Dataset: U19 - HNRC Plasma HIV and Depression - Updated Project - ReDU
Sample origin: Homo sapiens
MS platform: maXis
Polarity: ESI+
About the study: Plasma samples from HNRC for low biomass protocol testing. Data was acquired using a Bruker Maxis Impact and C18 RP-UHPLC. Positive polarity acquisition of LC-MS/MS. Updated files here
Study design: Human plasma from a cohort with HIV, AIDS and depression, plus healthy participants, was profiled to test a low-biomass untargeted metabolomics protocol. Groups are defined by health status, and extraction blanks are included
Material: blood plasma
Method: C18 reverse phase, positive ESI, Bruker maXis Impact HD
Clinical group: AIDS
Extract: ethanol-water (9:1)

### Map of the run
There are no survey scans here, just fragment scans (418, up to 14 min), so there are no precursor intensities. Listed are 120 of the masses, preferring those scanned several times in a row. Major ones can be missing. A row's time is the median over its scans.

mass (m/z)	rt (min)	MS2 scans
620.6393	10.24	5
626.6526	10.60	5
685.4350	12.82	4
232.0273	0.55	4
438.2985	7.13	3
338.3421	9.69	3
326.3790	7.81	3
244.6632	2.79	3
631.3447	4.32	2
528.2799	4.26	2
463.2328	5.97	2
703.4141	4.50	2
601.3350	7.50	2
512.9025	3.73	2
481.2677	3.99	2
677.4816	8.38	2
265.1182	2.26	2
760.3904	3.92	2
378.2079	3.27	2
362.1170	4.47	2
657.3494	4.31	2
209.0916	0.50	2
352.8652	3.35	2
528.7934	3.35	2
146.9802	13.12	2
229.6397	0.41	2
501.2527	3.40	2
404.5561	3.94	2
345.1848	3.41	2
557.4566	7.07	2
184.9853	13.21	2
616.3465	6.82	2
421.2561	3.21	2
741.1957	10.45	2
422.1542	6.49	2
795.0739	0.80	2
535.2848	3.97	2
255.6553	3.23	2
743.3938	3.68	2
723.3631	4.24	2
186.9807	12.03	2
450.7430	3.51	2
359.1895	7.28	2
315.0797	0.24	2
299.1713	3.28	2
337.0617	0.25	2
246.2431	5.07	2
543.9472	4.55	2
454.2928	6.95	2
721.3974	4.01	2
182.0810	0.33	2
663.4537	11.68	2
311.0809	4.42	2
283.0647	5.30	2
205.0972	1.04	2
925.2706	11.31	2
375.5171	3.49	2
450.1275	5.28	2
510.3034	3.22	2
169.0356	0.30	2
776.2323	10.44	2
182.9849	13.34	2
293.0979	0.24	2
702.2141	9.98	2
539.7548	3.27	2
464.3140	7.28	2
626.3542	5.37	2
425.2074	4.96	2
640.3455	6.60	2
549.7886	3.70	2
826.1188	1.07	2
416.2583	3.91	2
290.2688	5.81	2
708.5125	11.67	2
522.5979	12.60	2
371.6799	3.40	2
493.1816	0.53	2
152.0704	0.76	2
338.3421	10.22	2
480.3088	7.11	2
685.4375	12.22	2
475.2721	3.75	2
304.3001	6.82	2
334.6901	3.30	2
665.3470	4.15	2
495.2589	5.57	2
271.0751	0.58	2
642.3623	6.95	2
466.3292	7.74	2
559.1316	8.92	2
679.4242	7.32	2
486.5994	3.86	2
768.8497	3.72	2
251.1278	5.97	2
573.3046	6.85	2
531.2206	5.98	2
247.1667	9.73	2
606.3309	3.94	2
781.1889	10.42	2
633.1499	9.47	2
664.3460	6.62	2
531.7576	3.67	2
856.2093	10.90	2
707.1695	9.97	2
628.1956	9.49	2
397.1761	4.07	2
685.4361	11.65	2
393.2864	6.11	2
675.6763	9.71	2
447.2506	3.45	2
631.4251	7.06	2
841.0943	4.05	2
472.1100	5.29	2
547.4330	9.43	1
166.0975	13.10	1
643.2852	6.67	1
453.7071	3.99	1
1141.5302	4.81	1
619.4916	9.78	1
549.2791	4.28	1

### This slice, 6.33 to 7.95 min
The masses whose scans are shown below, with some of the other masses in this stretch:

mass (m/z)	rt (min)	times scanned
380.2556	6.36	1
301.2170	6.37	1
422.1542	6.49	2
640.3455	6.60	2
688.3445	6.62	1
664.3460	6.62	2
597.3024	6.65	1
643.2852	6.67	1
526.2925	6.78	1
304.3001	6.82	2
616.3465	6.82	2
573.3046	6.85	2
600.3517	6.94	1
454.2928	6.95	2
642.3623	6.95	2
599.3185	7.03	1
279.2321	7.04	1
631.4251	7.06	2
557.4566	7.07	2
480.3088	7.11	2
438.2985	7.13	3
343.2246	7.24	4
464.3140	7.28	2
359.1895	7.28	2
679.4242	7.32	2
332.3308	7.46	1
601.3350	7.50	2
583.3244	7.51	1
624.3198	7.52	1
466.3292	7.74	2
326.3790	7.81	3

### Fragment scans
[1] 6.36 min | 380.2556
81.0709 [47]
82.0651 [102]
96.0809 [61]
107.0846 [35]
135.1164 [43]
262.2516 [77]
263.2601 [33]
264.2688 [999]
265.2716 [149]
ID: The ion is C18H39NO5P+. A better scan would help confirm this. Some main peaks are unassigned, so the spectrum may be mixed.

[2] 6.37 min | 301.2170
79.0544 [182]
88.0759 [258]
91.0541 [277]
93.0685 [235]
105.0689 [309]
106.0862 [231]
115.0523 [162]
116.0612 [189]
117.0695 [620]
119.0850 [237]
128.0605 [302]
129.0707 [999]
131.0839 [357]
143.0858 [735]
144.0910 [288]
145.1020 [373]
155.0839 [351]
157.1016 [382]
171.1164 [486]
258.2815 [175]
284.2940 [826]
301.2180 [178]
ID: The ion is C20H29O2+. A better scan would help confirm this. Estimated probability 0.97.
Fragment ions:
m/z 79.0544 C6H7+
m/z 91.0541 C7H7+
m/z 105.0689 C8H9+
m/z 116.0612 C9H8+•
m/z 117.0695 C9H9+
m/z 119.0850 C9H11+
m/z 129.0707 C10H9+
m/z 143.0858 C11H11+
m/z 145.1020 C11H13+
m/z 157.1016 C12H13+
m/z 171.1164 C13H15+
m/z 301.2180 C20H29O2+ (precursor)

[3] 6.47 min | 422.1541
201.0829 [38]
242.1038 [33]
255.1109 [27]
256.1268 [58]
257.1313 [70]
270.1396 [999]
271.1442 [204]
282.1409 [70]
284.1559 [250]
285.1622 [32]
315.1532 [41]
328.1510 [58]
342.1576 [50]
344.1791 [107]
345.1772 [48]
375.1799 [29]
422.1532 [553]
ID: Tentatively CC(C)c1nc(N(C)S(C)(=O)=O)nc(-c2ccc(F)cc2)c1C=CC1OCCO1 or a related isomer (C20H24FN3O4S, [M+H]+). Estimated probability 0.52.
Fragment ions:
m/z 256.1268 C12H19FN3S+
m/z 257.1313 C12H21N2O2S+
m/z 270.1396 C16H17FN3+
m/z 284.1559 C17H19FN3+
m/z 422.1532 C20H25FN3O4S+ (precursor)

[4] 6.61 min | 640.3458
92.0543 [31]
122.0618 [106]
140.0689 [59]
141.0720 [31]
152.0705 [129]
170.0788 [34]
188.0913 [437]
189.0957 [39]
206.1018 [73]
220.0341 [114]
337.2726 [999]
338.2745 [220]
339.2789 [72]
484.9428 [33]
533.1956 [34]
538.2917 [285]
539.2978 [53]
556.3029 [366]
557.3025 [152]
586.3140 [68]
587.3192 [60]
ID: Ion formula probably C29H55NO12P+. Estimated probability 0.70.
Fragment ions:
m/z 152.0705 C8H10NO2+
m/z 188.0913 C8H14NO4+
m/z 206.1018 C8H16NO5+
m/z 337.2726 C21H37O3+
m/z 538.2917 C28H45NO7P+
m/z 556.3029 C28H47NO8P+
m/z 586.3140 C29H49NO9P+ (loss of 3 H2O)
m/z 587.3192 C26H52O12P+ (loss of C3H3N)
Candidates for C29H54NO12P [M+H]+, with the chance of each:
CCCCCC=CCC=CCCCCCCCC(=O)OCC(O)COP(=O)(O)OCCNCC1(O)OCC(O)C(O)C1O, p=0.20
CCCCCC=CCC=CCCCCCCCC(=O)OC(CO)COP(=O)(O)OCCNCC1(O)OCC(O)C(O)C1O, p=0.20
Hexosyl LPE 18:2, CCCCCC=CCC=CCCCCCCCC(=O)OC(CO)COP(=O)(O)OCCNC1OC(CO)C(O)C(O)C1O, p=0.16
not listed, p=0.44

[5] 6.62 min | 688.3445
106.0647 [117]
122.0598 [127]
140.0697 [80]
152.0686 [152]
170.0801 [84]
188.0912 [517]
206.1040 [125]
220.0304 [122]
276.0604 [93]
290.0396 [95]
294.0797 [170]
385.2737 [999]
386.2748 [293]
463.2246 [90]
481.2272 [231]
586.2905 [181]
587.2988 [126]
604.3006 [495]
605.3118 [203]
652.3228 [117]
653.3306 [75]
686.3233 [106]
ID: Tentatively CCC=CCC=CCC=CCC=CCC=CCC=CCCC(=O)OC(CO)COP(=O)(O)OCCNCC1(O)OCC(O)C(O)C1O or a related isomer (C33H54NO12P, [M+H]+). Estimated probability 0.51.
Fragment ions:
m/z 106.0647 C7H8N+
m/z 122.0598 C7H8NO+
m/z 140.0697 C7H10NO2+
m/z 170.0801 C8H12NO3+
m/z 188.0912 C8H14NO4+
m/z 385.2737 C25H37O3+
m/z 463.2246 C25H36O6P+
m/z 587.2988 C29H48O10P+
m/z 605.3118 C32H48NO8P+•
m/z 652.3228 C33H51NO10P+ (loss of 2 H2O)
Candidates for C33H54NO12P [M+H]+, with the chance of each:
CCC=CCC=CCC=CCC=CCC=CCC=CCCC(=O)OC(CO)COP(=O)(O)OCCNCC1(O)OCC(O)C(O)C1O, p=0.37
CCC=CCC=CCC=CCC=CCC=CCC=CCCC(=O)OCC(O)COP(=O)(O)OCCNCC1(O)OCC(O)C(O)C1O, p=0.33
not listed, p=0.30

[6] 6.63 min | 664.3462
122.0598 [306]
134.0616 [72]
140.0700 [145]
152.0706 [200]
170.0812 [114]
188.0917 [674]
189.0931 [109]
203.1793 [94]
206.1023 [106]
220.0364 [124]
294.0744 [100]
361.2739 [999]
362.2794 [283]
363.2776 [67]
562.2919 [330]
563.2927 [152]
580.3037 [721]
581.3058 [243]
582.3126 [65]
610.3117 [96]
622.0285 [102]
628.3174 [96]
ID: C31H55NO12P+; most likely C31H54NO12P as [M+H]+. No structure assigned. Estimated probability 0.80.
Fragment ions:
m/z 122.0598 C7H8NO+
m/z 140.0700 C7H10NO2+
m/z 152.0706 C8H10NO2+
m/z 170.0812 C8H12NO3+
m/z 188.0917 C8H14NO4+
m/z 203.1793 C15H23+
m/z 206.1023 C8H16NO5+
m/z 220.0364 C7H11NO5P+
m/z 294.0744 C10H17NO7P+
m/z 361.2739 C23H37O3+
m/z 562.2919 C30H45NO7P+
m/z 580.3037 C30H47NO8P+
m/z 610.3117 C31H49NO9P+ (loss of 3 H2O)
Candidates for C31H54NO12P [M+H]+, with the chance of each:
CCCCCC=CCC=CCC=CCC=CCCCC(=O)OC(CO)COP(=O)(O)OCCNCC1(O)OCC(O)C(O)C1O (in silico), p=0.13
CCCCCC=CCC=CCC=CCC=CCCCC(=O)OCC(O)COP(=O)(O)OCCNCC1(O)OCC(O)C(O)C1O (in silico), p=0.06
not listed, p=0.81

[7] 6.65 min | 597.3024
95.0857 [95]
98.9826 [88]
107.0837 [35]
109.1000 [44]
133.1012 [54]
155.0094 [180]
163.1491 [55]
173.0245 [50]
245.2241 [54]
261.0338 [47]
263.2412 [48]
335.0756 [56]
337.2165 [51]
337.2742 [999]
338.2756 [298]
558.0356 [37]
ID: Small ions: 133.1012 C10H13+, 95.0857 C7H11+.

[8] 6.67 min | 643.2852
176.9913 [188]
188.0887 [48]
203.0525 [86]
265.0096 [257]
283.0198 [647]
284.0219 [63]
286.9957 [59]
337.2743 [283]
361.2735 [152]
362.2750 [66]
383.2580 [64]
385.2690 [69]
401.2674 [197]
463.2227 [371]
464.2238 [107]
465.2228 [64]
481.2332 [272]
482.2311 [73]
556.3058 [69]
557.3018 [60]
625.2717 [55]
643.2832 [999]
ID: A weak lead: LPI 20:4, C29H49O12P, [M+Na]+. Estimated probability 0.56.
Fragment ions:
m/z 176.9913 C3H7NaO5P+
m/z 203.0525 C6H12NaO6+
m/z 283.0198 C6H13NaO9P+
m/z 337.2743 C21H37O3+
m/z 361.2735 C23H37O3+
m/z 383.2580 C25H35O3+
m/z 463.2227 C23H37NaO6P+
m/z 481.2332 C23H39NaO7P+
m/z 643.2832 C29H49NaO12P+ (precursor)

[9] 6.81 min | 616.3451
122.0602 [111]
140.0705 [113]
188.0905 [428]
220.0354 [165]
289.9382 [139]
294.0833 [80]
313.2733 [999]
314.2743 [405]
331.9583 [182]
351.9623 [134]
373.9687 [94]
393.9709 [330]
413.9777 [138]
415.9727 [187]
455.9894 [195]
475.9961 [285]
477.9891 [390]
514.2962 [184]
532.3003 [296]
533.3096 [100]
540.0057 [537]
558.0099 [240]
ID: The ion is C27H55NO12P+. A better scan would help confirm this.

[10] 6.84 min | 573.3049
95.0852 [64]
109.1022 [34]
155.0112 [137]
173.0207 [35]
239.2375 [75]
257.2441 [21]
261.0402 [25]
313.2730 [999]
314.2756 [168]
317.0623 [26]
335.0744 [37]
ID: Likely the lipid LPI 16:0 (C25H49O12P, [M+H]+). Estimated probability 0.90.
Fragment ions:
m/z 95.0852 C7H11+
m/z 155.0112 C3H8O5P+
m/z 239.2375 C16H31O+
m/z 313.2730 C19H37O3+

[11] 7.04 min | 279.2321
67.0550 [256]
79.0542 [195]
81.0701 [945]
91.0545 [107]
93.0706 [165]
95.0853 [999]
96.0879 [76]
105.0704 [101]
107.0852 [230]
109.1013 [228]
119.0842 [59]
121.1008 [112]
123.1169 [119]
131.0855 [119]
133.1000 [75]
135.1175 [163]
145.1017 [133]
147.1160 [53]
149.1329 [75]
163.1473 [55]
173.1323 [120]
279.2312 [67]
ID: Likely the lipid FA 18:3 (C18H30O2, [M+H]+). Estimated probability 0.82.
Fragment ions:
m/z 67.0550 C5H7+
m/z 79.0542 C6H7+
m/z 81.0701 C6H9+
m/z 91.0545 C7H7+
m/z 93.0706 C7H9+
m/z 95.0853 C7H11+
m/z 105.0704 C8H9+
m/z 107.0852 C8H11+
m/z 109.1013 C8H13+
m/z 121.1008 C9H13+
m/z 123.1169 C9H15+
m/z 131.0855 C10H11+
m/z 135.1175 C10H15+
m/z 145.1017 C11H13+
m/z 147.1160 C11H15+
m/z 149.1329 C11H17+
m/z 163.1473 C12H19+
m/z 279.2312 C18H31O2+ (precursor)

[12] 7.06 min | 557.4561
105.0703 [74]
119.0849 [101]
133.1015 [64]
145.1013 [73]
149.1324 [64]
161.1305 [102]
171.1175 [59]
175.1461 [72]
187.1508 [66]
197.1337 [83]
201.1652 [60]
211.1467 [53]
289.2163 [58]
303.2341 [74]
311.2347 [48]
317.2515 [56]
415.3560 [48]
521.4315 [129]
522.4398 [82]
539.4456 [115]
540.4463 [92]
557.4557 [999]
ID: Comes out with scan 11, and together they fit one molecule, C18H30O2, as [M+H]+ there and [2M+H]+ here. That would make the ion C36H61O4+.

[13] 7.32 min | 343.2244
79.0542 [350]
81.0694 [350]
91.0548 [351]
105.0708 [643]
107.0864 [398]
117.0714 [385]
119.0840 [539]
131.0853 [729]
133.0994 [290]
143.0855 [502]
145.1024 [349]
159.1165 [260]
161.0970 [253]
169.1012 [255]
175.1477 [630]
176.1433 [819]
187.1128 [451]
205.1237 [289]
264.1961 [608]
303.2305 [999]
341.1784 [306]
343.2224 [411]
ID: Ion formula probably C20H32NaO3+. A better scan would help confirm this. Estimated probability 0.83.
Fragment ions:
m/z 79.0542 C6H7+
m/z 81.0694 C6H9+
m/z 91.0548 C7H7+
m/z 105.0708 C8H9+
m/z 107.0864 C8H11+
m/z 131.0853 C10H11+
m/z 143.0855 C11H11+
m/z 159.1165 C12H15+
m/z 169.1012 C13H13+
m/z 175.1477 C13H19+
m/z 343.2224 C20H32NaO3+ (precursor)

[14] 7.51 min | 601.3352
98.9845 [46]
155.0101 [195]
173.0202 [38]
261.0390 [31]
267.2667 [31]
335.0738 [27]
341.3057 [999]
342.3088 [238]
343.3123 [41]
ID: Likely the lipid LPI 18:0 (C27H53O12P, [M+H]+). Estimated probability 0.78.
Fragment ions:
m/z 98.9845 H4O4P+
m/z 155.0101 C3H8O5P+
m/z 341.3057 C21H41O3+

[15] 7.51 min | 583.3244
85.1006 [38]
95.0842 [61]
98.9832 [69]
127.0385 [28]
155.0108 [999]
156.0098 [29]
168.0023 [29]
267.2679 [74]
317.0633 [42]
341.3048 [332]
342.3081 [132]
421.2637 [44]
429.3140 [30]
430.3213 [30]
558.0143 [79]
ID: Likely the lipid LPI 18:0 (C27H53O12P, [M+H-H2O]+). Estimated probability 0.77.
Fragment ions:
m/z 98.9832 H4O4P+
m/z 155.0108 C3H8O5P+
m/z 267.2679 C18H35O+
m/z 317.0633 C9H18O10P+
m/z 341.3048 C21H41O3+

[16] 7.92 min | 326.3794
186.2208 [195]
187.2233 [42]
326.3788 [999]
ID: Didecyl-dimethylammonium, CCCCCCCCCC[N+](C)(C)CCCCCCCCCC or a close isomer (C22H48N, [M]+). Estimated probability 0.96.
Fragment ions:
m/z 186.2208 C12H28N+
m/z 326.3788 C22H48N+ (precursor)

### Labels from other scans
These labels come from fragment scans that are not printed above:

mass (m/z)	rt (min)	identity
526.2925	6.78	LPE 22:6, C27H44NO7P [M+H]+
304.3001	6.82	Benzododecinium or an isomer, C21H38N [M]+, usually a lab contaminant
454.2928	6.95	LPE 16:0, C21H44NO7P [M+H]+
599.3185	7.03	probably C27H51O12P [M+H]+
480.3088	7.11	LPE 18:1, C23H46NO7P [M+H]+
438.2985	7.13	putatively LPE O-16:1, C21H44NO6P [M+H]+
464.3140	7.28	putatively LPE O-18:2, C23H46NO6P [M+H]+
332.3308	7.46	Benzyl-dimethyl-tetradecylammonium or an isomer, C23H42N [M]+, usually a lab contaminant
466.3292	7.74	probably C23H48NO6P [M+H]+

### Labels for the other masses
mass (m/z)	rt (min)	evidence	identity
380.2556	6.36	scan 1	probably C18H39NO5P+ (the spectrum may be mixed)
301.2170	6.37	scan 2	probably C20H29O2+
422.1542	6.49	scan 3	tentatively CC(C)c1nc(N(C)S(C)(=O)=O)nc(-c2ccc(F)cc2)c1C=CC1OCCO1 or an isomer, C20H24FN3O4S [M+H]+
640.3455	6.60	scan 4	tentatively C29H55NO12P+
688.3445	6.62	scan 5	tentatively CCC=CCC=CCC=CCC=CCC=CCC=CCCC(=O)OC(CO)COP(=O)(O)OCCNCC1(O)OCC(O)C(O)C1O or an isomer, C33H54NO12P [M+H]+
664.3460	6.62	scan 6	probably C31H54NO12P [M+H]+
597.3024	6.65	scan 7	not assigned
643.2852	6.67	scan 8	tentatively LPI 20:4, C29H49O12P [M+Na]+
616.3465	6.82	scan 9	probably C27H55NO12P+
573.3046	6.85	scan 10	likely LPI 16:0, C25H49O12P [M+H]+
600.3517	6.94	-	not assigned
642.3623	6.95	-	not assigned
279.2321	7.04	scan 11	likely FA 18:3, C18H30O2 [M+H]+
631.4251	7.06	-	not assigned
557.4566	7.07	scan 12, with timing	probably [2M+H]+ of the molecule that gives 279.2321 (likely FA 18:3)
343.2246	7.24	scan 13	tentatively C20H32NaO3+
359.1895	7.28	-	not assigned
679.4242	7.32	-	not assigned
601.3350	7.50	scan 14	likely LPI 18:0, C27H53O12P [M+H]+
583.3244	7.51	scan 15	likely LPI 18:0, C27H53O12P [M+H-H2O]+
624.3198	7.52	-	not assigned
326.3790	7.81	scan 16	Didecyl-dimethylammonium or an isomer, C22H48N [M]+, usually a lab contaminant

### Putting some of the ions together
- At 7.04 min, 2 masses probably come from one molecule, likely FA 18:3 (C18H30O2): 279.2321 [M+H]+ and 557.4566 [2M+H]+.